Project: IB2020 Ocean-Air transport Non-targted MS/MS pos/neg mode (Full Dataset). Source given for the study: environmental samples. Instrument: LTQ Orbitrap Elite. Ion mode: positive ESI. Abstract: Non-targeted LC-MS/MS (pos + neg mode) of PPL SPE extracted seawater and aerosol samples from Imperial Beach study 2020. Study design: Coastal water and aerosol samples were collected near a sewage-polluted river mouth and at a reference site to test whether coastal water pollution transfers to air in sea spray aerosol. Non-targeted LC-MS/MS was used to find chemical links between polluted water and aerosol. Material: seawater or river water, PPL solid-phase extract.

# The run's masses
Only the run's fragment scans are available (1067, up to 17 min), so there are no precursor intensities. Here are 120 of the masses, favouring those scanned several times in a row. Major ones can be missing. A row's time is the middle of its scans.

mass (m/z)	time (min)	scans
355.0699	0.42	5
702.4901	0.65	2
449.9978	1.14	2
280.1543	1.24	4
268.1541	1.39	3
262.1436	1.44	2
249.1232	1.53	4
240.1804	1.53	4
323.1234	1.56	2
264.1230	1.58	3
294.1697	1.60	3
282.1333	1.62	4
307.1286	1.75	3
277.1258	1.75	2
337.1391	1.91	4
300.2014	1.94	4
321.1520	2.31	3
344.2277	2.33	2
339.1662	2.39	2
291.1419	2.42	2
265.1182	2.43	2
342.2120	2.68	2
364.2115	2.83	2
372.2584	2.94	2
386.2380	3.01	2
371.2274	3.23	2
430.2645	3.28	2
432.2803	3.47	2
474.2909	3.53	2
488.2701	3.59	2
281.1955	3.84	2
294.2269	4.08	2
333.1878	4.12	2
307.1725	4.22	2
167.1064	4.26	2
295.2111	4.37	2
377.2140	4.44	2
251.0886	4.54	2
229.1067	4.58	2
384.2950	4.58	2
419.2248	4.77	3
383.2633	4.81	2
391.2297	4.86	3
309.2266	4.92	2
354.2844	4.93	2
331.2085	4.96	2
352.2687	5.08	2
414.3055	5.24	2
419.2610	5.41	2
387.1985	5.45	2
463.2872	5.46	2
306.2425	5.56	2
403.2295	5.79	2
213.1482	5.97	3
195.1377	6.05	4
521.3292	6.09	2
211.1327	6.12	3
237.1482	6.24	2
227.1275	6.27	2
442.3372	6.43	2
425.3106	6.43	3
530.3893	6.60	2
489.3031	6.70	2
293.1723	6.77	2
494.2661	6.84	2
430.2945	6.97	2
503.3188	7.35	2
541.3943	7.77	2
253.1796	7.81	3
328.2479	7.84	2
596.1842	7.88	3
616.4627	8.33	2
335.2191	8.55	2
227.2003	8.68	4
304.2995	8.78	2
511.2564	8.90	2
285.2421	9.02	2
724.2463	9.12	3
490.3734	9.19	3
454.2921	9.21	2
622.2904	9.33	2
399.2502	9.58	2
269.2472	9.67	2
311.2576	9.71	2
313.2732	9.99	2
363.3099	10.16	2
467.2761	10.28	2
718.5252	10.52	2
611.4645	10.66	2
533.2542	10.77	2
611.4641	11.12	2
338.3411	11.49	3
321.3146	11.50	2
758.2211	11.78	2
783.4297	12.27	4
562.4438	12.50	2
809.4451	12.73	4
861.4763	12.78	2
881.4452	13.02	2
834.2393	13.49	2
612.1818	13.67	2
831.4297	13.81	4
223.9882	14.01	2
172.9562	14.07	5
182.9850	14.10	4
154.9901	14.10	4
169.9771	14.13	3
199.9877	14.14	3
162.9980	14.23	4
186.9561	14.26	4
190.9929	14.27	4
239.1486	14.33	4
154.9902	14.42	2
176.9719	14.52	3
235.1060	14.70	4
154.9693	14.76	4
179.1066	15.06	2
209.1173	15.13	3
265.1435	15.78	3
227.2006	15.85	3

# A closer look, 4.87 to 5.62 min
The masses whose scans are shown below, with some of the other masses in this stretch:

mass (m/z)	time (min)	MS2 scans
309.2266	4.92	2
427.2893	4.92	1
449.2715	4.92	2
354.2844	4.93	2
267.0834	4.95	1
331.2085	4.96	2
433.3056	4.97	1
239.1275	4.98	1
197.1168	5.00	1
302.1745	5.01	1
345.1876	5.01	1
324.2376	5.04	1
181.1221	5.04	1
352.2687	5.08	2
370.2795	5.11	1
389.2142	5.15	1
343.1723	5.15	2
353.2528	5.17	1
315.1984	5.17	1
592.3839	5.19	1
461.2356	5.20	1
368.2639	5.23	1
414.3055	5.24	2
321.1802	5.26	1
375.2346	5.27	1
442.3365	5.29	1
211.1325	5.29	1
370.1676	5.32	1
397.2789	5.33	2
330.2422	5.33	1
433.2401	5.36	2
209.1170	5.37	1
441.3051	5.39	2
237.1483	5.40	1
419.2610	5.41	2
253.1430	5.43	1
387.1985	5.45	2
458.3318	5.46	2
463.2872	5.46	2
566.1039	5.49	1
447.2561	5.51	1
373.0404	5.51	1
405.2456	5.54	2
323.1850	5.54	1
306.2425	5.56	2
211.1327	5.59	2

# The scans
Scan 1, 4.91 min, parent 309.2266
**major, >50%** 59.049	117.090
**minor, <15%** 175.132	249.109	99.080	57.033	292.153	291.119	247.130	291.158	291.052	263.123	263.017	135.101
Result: Likely formula C15H32O6 ([M+H]+, ion C15H33O6+).
Assigned peaks: m/z 57.033 C3H5O+; m/z 59.049 C3H7O+; m/z 99.080 C6H11O+; m/z 117.090 C6H13O2+; m/z 175.132 C9H19O3+

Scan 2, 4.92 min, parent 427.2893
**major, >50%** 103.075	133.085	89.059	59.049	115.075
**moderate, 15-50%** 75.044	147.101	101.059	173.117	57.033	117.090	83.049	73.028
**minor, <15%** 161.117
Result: Best ion formula, uncertain: C20H43O9+. A better scan would help confirm this.
Chance of each structure for C20H42O9 [M+H]+: CCOC(COCC(OC)(OCC)C(C)(O)C(O)CC)(OC)C(C)(O)C(O)CC (0.19); CC(O)COCC(CO)(COCC(C)OCC(C)O)COCC(C)OCC(C)O (0.07); none of these (0.74)
Assigned peaks: m/z 57.033 C3H5O+; m/z 59.049 C3H7O+; m/z 73.028 C3H5O2+; m/z 75.044 C3H7O2+; m/z 83.049 C5H7O+; m/z 89.059 C4H9O2+; m/z 101.059 C5H9O2+; m/z 103.075 C5H11O2+; m/z 115.075 C6H11O2+; m/z 117.090 C6H13O2+; m/z 133.085 C6H13O3+; m/z 147.101 C7H15O3+; m/z 161.117 C8H17O3+; m/z 173.117 C9H17O3+

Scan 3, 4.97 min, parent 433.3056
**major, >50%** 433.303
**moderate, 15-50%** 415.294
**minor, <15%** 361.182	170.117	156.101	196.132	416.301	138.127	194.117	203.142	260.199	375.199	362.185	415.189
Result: The ion is C25H41N2O4+.
Assigned peaks: m/z 138.127 C9H16N+; m/z 156.101 C8H14NO2+; m/z 170.117 C9H16NO2+; m/z 194.117 C11H16NO2+; m/z 196.132 C11H18NO2+; m/z 203.142 C14H19O+; m/z 260.199 C17H26NO+; m/z 415.294 C25H39N2O3+ loss of H2O; m/z 416.301 C25H40N2O3+•; m/z 433.303 precursor

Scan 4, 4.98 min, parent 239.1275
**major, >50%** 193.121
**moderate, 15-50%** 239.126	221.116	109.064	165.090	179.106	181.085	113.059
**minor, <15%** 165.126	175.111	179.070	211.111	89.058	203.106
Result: Likely formula C13H18O4 ([M+H]+, ion C13H19O4+).
Assigned peaks: m/z 109.064 C7H9O+; m/z 113.059 C6H9O2+; m/z 165.090 C10H13O2+ loss of C3H6O2; m/z 165.126 C11H17O+ loss of C2H2O3; m/z 175.111 C12H15O+ loss of CH2O2 + H2O; m/z 179.070 C10H11O3+ loss of C3H8O; m/z 179.106 C11H15O2+ loss of C2H4O2; m/z 181.085 C10H13O3+ loss of C3H6O; m/z 193.121 C12H17O2+ loss of CH2O2; m/z 203.106 C13H15O2+ loss of 2 H2O; m/z 221.116 C13H17O3+ loss of H2O; m/z 239.126 precursor

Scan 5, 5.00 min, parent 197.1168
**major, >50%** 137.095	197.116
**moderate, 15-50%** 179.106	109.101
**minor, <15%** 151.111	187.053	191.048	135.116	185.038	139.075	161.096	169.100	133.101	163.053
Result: The ion is C11H17O3+.
Assigned peaks: m/z 109.101 C8H13+ loss of C3H4O3; m/z 133.101 C10H13+ loss of CH2O2 + H2O; m/z 135.116 C10H15+ loss of CH2O3; m/z 137.095 C9H13O+ loss of C2H4O2; m/z 139.075 C8H11O2+ loss of C3H6O; m/z 151.111 C10H15O+ loss of CH2O2; m/z 161.096 C11H13O+ loss of 2 H2O; m/z 179.106 C11H15O2+ loss of H2O; m/z 197.116 precursor

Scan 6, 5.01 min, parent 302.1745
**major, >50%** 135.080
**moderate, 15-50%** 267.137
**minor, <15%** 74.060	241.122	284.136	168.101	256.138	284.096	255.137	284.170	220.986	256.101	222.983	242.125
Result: Mass differences fit H2O + NH3 to 267.137. Tentative formulas, best first: C18H24NO3+, score 0.82. The first would be C18H23NO3 as [M+H]+. Assuming C18H24NO3+: peaks explained: 267.137 C18H19O2+, 135.080 C9H11O+, 74.060 C3H8NO+. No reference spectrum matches.

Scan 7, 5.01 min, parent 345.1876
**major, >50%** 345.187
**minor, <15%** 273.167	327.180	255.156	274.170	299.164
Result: Best ion formula, uncertain: C15H30NaO7+.
Assigned peaks: m/z 273.167 C12H26NaO5+ loss of C3H4O2; m/z 345.187 precursor

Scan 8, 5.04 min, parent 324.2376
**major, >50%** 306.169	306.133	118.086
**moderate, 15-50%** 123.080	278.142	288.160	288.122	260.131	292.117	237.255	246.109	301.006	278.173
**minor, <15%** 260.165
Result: Best ion formula, uncertain: C15H34NO6+. Another ion of the same compound would help confirm this.

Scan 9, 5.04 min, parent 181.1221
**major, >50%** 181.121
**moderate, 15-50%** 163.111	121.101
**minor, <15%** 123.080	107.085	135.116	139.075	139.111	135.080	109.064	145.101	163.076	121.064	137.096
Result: The ion is C11H17O2+.
Assigned peaks: m/z 107.085 C8H11+ loss of C3H6O2; m/z 109.064 C7H9O+ loss of C4H8O; m/z 121.101 C9H13+ loss of C2H4O2; m/z 123.080 C8H11O+ loss of C3H6O; m/z 135.080 C9H11O+ loss of C2H6O; m/z 135.116 C10H15+ loss of CH2O2; m/z 139.075 C8H11O2+ loss of C3H6; m/z 139.111 C9H15O+ loss of C2H2O; m/z 145.101 C11H13+ loss of 2 H2O; m/z 163.111 C11H15O+ loss of H2O; m/z 181.121 precursor

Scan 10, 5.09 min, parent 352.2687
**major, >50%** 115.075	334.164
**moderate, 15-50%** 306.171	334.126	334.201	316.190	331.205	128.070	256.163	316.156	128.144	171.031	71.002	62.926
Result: The ion is C17H38NO6+. A better scan would help confirm this.

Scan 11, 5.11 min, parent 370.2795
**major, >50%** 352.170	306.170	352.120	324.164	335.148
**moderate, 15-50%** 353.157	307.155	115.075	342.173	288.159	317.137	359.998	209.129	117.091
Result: Best ion formula, uncertain: C17H40NO7+. Another ion of the same compound would help confirm this.

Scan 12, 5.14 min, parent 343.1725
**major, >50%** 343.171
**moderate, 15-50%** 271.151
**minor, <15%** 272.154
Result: Likely formula C15H28O7 ([M+Na]+, ion C15H28NaO7+).
Chance of each structure for C15H28O7 [M+Na]+: C=CC(=O)OCCOCCOCCOCCOCCOCC (0.10); C=CC(=O)OC(C)COCC(COCC(C)O)OCC(C)O (0.10); C=CC(=O)OCC(O)COCCCCCCOCC(O)CO (0.05); C=CC(=O)OCCOCC(COCCOC)COCCOC (0.03); none of these (0.72)
Assigned peaks: m/z 271.151 C12H24NaO5+ loss of C3H4O2; m/z 343.171 precursor

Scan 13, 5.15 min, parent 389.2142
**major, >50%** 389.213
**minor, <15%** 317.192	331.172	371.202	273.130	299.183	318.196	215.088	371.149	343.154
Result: Precursor ion composition C23H33O3S+; no structure assigned.
Assigned peaks: m/z 215.088 C14H15S+; m/z 273.130 C17H21OS+; m/z 317.192 C20H29OS+ loss of C3H4O2; m/z 331.172 C20H27O2S+ loss of C3H6O; m/z 371.202 C23H31O2S+ loss of H2O; m/z 389.213 precursor

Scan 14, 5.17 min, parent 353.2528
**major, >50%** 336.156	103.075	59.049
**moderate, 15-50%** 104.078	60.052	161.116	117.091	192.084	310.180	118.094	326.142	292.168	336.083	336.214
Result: Best ion formula, uncertain: C17H37O7+. Much of the strong signal is not assigned to this ion.

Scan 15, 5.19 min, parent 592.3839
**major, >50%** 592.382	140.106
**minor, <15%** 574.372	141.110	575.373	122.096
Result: The ion is C33H54NO8+.
Assigned peaks: m/z 140.106 C8H14NO+; m/z 574.372 C33H52NO7+ loss of H2O; m/z 592.382 precursor

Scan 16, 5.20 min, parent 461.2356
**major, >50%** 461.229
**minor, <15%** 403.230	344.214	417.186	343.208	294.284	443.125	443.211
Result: The ion is C20H38NaO10+. Another ion of the same compound would help confirm this.

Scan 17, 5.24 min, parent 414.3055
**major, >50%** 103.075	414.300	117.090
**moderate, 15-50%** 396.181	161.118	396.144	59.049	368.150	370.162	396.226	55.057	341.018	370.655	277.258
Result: The ion is C19H44NO8+. A better scan would help confirm this.

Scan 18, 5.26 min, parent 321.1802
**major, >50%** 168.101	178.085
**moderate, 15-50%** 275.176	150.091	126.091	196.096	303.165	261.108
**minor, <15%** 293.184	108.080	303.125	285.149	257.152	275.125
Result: The ion is C17H25N2O4+.
Assigned peaks: m/z 108.080 C7H10N+; m/z 126.091 C7H12NO+; m/z 150.091 C9H12NO+; m/z 168.101 C9H14NO2+; m/z 178.085 C10H12NO2+; m/z 196.096 C10H14NO3+; m/z 293.184 C16H25N2O3+ loss of CO

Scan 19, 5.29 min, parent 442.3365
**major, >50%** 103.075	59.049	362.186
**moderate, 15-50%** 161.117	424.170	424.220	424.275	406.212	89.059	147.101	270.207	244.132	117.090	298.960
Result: Fragments with one fitting formula: 147.101 C7H15O3+, 117.090 C6H13O2+, 103.075 C5H11O2+, 89.059 C4H9O2+, 59.049 C3H7O+. No formula scored well. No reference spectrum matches.

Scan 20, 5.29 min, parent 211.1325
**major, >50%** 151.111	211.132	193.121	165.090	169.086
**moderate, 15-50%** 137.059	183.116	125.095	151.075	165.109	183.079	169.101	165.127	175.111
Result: The ion is C12H19O3+.
Assigned peaks: m/z 125.095 C8H13O+ loss of C4H6O2; m/z 137.059 C8H9O2+ loss of C4H10O; m/z 151.075 C9H11O2+ loss of C3H8O; m/z 151.111 C10H15O+ loss of C2H4O2; m/z 165.090 C10H13O2+ loss of C2H6O; m/z 165.127 C11H17O+ loss of CH2O2; m/z 169.086 C9H13O3+ loss of C3H6; m/z 175.111 C12H15O+ loss of 2 H2O; m/z 193.121 C12H17O2+ loss of H2O; m/z 211.132 precursor

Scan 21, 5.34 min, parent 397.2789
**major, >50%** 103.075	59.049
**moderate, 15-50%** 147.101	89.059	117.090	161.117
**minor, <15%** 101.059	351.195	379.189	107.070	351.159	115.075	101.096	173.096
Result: Likely formula C19H40O8 ([M+H]+, ion C19H41O8+).
Assigned peaks: m/z 59.049 C3H7O+; m/z 89.059 C4H9O2+; m/z 101.059 C5H9O2+; m/z 103.075 C5H11O2+; m/z 107.070 C4H11O3+; m/z 117.090 C6H13O2+; m/z 147.101 C7H15O3+; m/z 161.117 C8H17O3+

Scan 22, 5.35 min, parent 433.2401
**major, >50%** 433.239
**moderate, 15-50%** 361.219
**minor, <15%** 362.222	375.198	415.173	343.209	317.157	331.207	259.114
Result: Likely formula C19H38O9 ([M+Na]+, ion C19H38NaO9+).
Chance of each structure for C19H38O9 [M+Na]+: CCCCOCCOCCOCCOCCOCCOCCOCCC(=O)O (0.20); none of these (0.80)
Assigned peaks: m/z 361.219 C16H34NaO7+ loss of C3H4O2; m/z 433.239 precursor

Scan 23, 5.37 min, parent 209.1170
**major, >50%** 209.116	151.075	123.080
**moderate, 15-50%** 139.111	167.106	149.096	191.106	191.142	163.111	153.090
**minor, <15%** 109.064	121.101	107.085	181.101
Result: The ion is C12H17O3+.
Assigned peaks: m/z 107.085 C8H11+; m/z 109.064 C7H9O+; m/z 121.101 C9H13+ loss of C3H4O3; m/z 123.080 C8H11O+ loss of C4H6O2; m/z 139.111 C9H15O+ loss of C3H2O2; m/z 149.096 C10H13O+ loss of C2H4O2; m/z 151.075 C9H11O2+ loss of C3H6O; m/z 153.090 C9H13O2+ loss of C3H4O; m/z 163.111 C11H15O+ loss of CH2O2; m/z 167.106 C10H15O2+ loss of C2H2O; m/z 191.106 C12H15O2+ loss of H2O; m/z 209.116 precursor

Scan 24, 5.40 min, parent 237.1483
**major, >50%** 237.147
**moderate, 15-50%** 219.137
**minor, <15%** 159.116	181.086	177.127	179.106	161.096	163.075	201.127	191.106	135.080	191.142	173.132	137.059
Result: Likely formula C14H20O3 ([M+H]+, ion C14H21O3+).
Assigned peaks: m/z 135.080 C9H11O+; m/z 137.059 C8H9O2+; m/z 159.116 C12H15+ loss of C2H6O3; m/z 161.096 C11H13O+ loss of C3H8O2; m/z 163.075 C10H11O2+ loss of C4H10O; m/z 173.132 C13H17+ loss of CH2O2 + H2O; m/z 177.127 C12H17O+ loss of C2H4O2; m/z 179.106 C11H15O2+ loss of C3H6O; m/z 181.086 C10H13O3+ loss of C4H8; m/z 191.106 C12H15O2+ loss of C2H6O; m/z 191.142 C13H19O+ loss of CH2O2; m/z 201.127 C14H17O+ loss of 2 H2O; m/z 219.137 C14H19O2+ loss of H2O; m/z 237.147 precursor

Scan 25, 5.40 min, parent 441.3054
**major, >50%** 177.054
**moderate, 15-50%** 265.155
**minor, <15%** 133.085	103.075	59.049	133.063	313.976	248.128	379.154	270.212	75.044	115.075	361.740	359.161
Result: Likely formula C21H44O9 ([M+H]+, ion C21H45O9+). A better scan would help confirm this.
Assigned peaks: m/z 59.049 C3H7O+; m/z 103.075 C5H11O2+; m/z 133.085 C6H13O3+; m/z 177.054 C10H9O3+

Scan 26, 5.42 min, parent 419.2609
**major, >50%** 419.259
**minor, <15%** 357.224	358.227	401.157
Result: Appears at about the same time as scan 21, and together they fit one molecule, C19H40O8, as [M+H]+ there and [M+Na]+ here. That would make the ion C19H40NaO8+.
Assigned peaks: m/z 357.224 C17H34NaO6+ loss of C2H6O2; m/z 419.259 precursor

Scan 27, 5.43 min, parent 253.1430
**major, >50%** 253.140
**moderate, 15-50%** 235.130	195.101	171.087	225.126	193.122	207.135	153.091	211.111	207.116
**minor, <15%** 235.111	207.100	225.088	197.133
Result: The ion is C14H21O4+.

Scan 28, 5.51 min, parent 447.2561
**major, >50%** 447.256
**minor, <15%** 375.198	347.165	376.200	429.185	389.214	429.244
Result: Best ion formula, uncertain: C20H40NaO9+.
Assigned peaks: m/z 347.165 C14H28NaO8+; m/z 375.198 C16H32NaO8+ loss of C4H8O; m/z 429.244 C20H38NaO8+ loss of H2O; m/z 447.256 precursor

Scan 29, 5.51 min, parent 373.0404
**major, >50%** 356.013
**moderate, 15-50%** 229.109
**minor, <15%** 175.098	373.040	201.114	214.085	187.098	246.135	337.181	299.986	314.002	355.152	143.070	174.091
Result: Mass differences fit NH3 to 356.013. Tentative formulas, best first: C18H14ClN2O3S+, score 0.48. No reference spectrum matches.

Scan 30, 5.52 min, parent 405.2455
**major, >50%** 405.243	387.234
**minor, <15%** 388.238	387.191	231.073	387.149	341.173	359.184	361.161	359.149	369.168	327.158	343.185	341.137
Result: Likely formula C18H38O8 ([M+Na]+, ion C18H38NaO8+). Another ion of the same compound would help confirm this.
Assigned peaks: m/z 387.234 C18H36NaO7+ loss of H2O; m/z 405.243 precursor

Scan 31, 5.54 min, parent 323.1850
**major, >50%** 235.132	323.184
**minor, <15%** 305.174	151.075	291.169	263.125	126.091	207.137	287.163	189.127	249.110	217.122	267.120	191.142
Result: The ion is C18H27O5+.
Assigned peaks: m/z 151.075 C9H11O2+; m/z 235.132 C14H19O3+ loss of C4H8O2; m/z 305.174 C18H25O4+ loss of H2O; m/z 323.184 precursor

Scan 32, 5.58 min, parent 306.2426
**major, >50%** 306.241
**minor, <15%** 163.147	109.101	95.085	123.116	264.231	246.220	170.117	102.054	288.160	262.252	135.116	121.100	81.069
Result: The ion is C19H32NO2+.
Assigned peaks: m/z 81.069 C6H9+; m/z 95.085 C7H11+; m/z 102.054 C4H8NO2+; m/z 109.101 C8H13+; m/z 121.100 C9H13+; m/z 123.116 C9H15+; m/z 135.116 C10H15+; m/z 163.147 C12H19+; m/z 170.117 C9H16NO2+; m/z 246.220 C17H28N+ loss of C2H4O2; m/z 262.252 C18H32N+ loss of CO2; m/z 264.231 C17H30NO+ loss of C2H2O; m/z 306.241 precursor

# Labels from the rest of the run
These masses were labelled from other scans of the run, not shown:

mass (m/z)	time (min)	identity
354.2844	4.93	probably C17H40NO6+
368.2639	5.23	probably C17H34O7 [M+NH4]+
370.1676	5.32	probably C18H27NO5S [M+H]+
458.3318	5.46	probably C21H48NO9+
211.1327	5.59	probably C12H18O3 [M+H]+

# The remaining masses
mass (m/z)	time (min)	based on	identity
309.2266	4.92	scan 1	probably C15H32O6 [M+H]+
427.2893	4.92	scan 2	tentatively C20H43O9+, in a PEG-type series, so probably a contaminant
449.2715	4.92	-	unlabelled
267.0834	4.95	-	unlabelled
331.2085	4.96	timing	probably [M+Na]+ of the molecule that gives 309.2266 (C15H32O6)
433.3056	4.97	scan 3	C25H41N2O4+
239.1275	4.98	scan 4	probably C13H18O4 [M+H]+
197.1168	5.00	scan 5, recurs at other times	C11H17O3+ (perhaps background, or a peak's tail)
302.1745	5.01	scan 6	unlabelled
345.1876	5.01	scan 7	tentatively C15H30NaO7+
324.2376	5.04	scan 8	tentatively C15H34NO6+
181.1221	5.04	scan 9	C11H17O2+
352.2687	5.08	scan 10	probably C17H38NO6+
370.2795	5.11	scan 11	tentatively C17H40NO7+
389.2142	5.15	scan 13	C23H33O3S+
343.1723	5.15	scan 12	probably C15H28O7 [M+Na]+
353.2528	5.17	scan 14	tentatively C17H37O7+ (the spectrum may be mixed)
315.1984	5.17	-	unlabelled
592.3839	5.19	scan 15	C33H54NO8+
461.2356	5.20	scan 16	probably C20H38NaO10+
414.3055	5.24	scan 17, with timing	probably [M+NH4]+ of the molecule that gives 397.2789 (C19H40O8)
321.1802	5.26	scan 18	C17H25N2O4+
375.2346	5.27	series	likely an ethoxylated polymer, one of a series with steps of C2H4O
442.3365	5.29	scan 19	unlabelled
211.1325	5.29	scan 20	C12H19O3+
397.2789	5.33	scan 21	probably C19H40O8 [M+H]+
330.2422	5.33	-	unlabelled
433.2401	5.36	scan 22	probably C19H38O9 [M+Na]+
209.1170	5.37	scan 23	C12H17O3+
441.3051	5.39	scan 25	probably C21H44O9 [M+H]+
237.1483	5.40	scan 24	probably C14H20O3 [M+H]+
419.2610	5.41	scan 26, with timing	probably [M+Na]+ of the molecule that gives 397.2789 (C19H40O8)
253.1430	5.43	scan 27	probably C14H21O4+
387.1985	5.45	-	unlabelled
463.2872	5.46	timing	probably [M+Na]+ of the molecule that gives 441.3051 (C21H44O9)
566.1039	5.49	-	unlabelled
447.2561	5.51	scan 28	tentatively C20H40NaO9+
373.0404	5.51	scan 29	unlabelled
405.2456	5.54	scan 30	probably C18H38O8 [M+Na]+
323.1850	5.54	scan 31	C18H27O5+
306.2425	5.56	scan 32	C19H32NO2+

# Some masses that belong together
- At 4.92 min, 2 masses probably come from one molecule, C15H32O6: 309.2266 [M+H]+ and 331.2085 [M+Na]+.
- At 5.33 min, 3 masses probably come from one molecule, C19H40O8: 397.2789 [M+H]+, 419.2610 [M+Na]+ and 414.3055 [M+NH4]+.
- At 5.39 min, 2 masses probably come from one molecule, C21H44O9: 441.3051 [M+H]+ and 463.2872 [M+Na]+.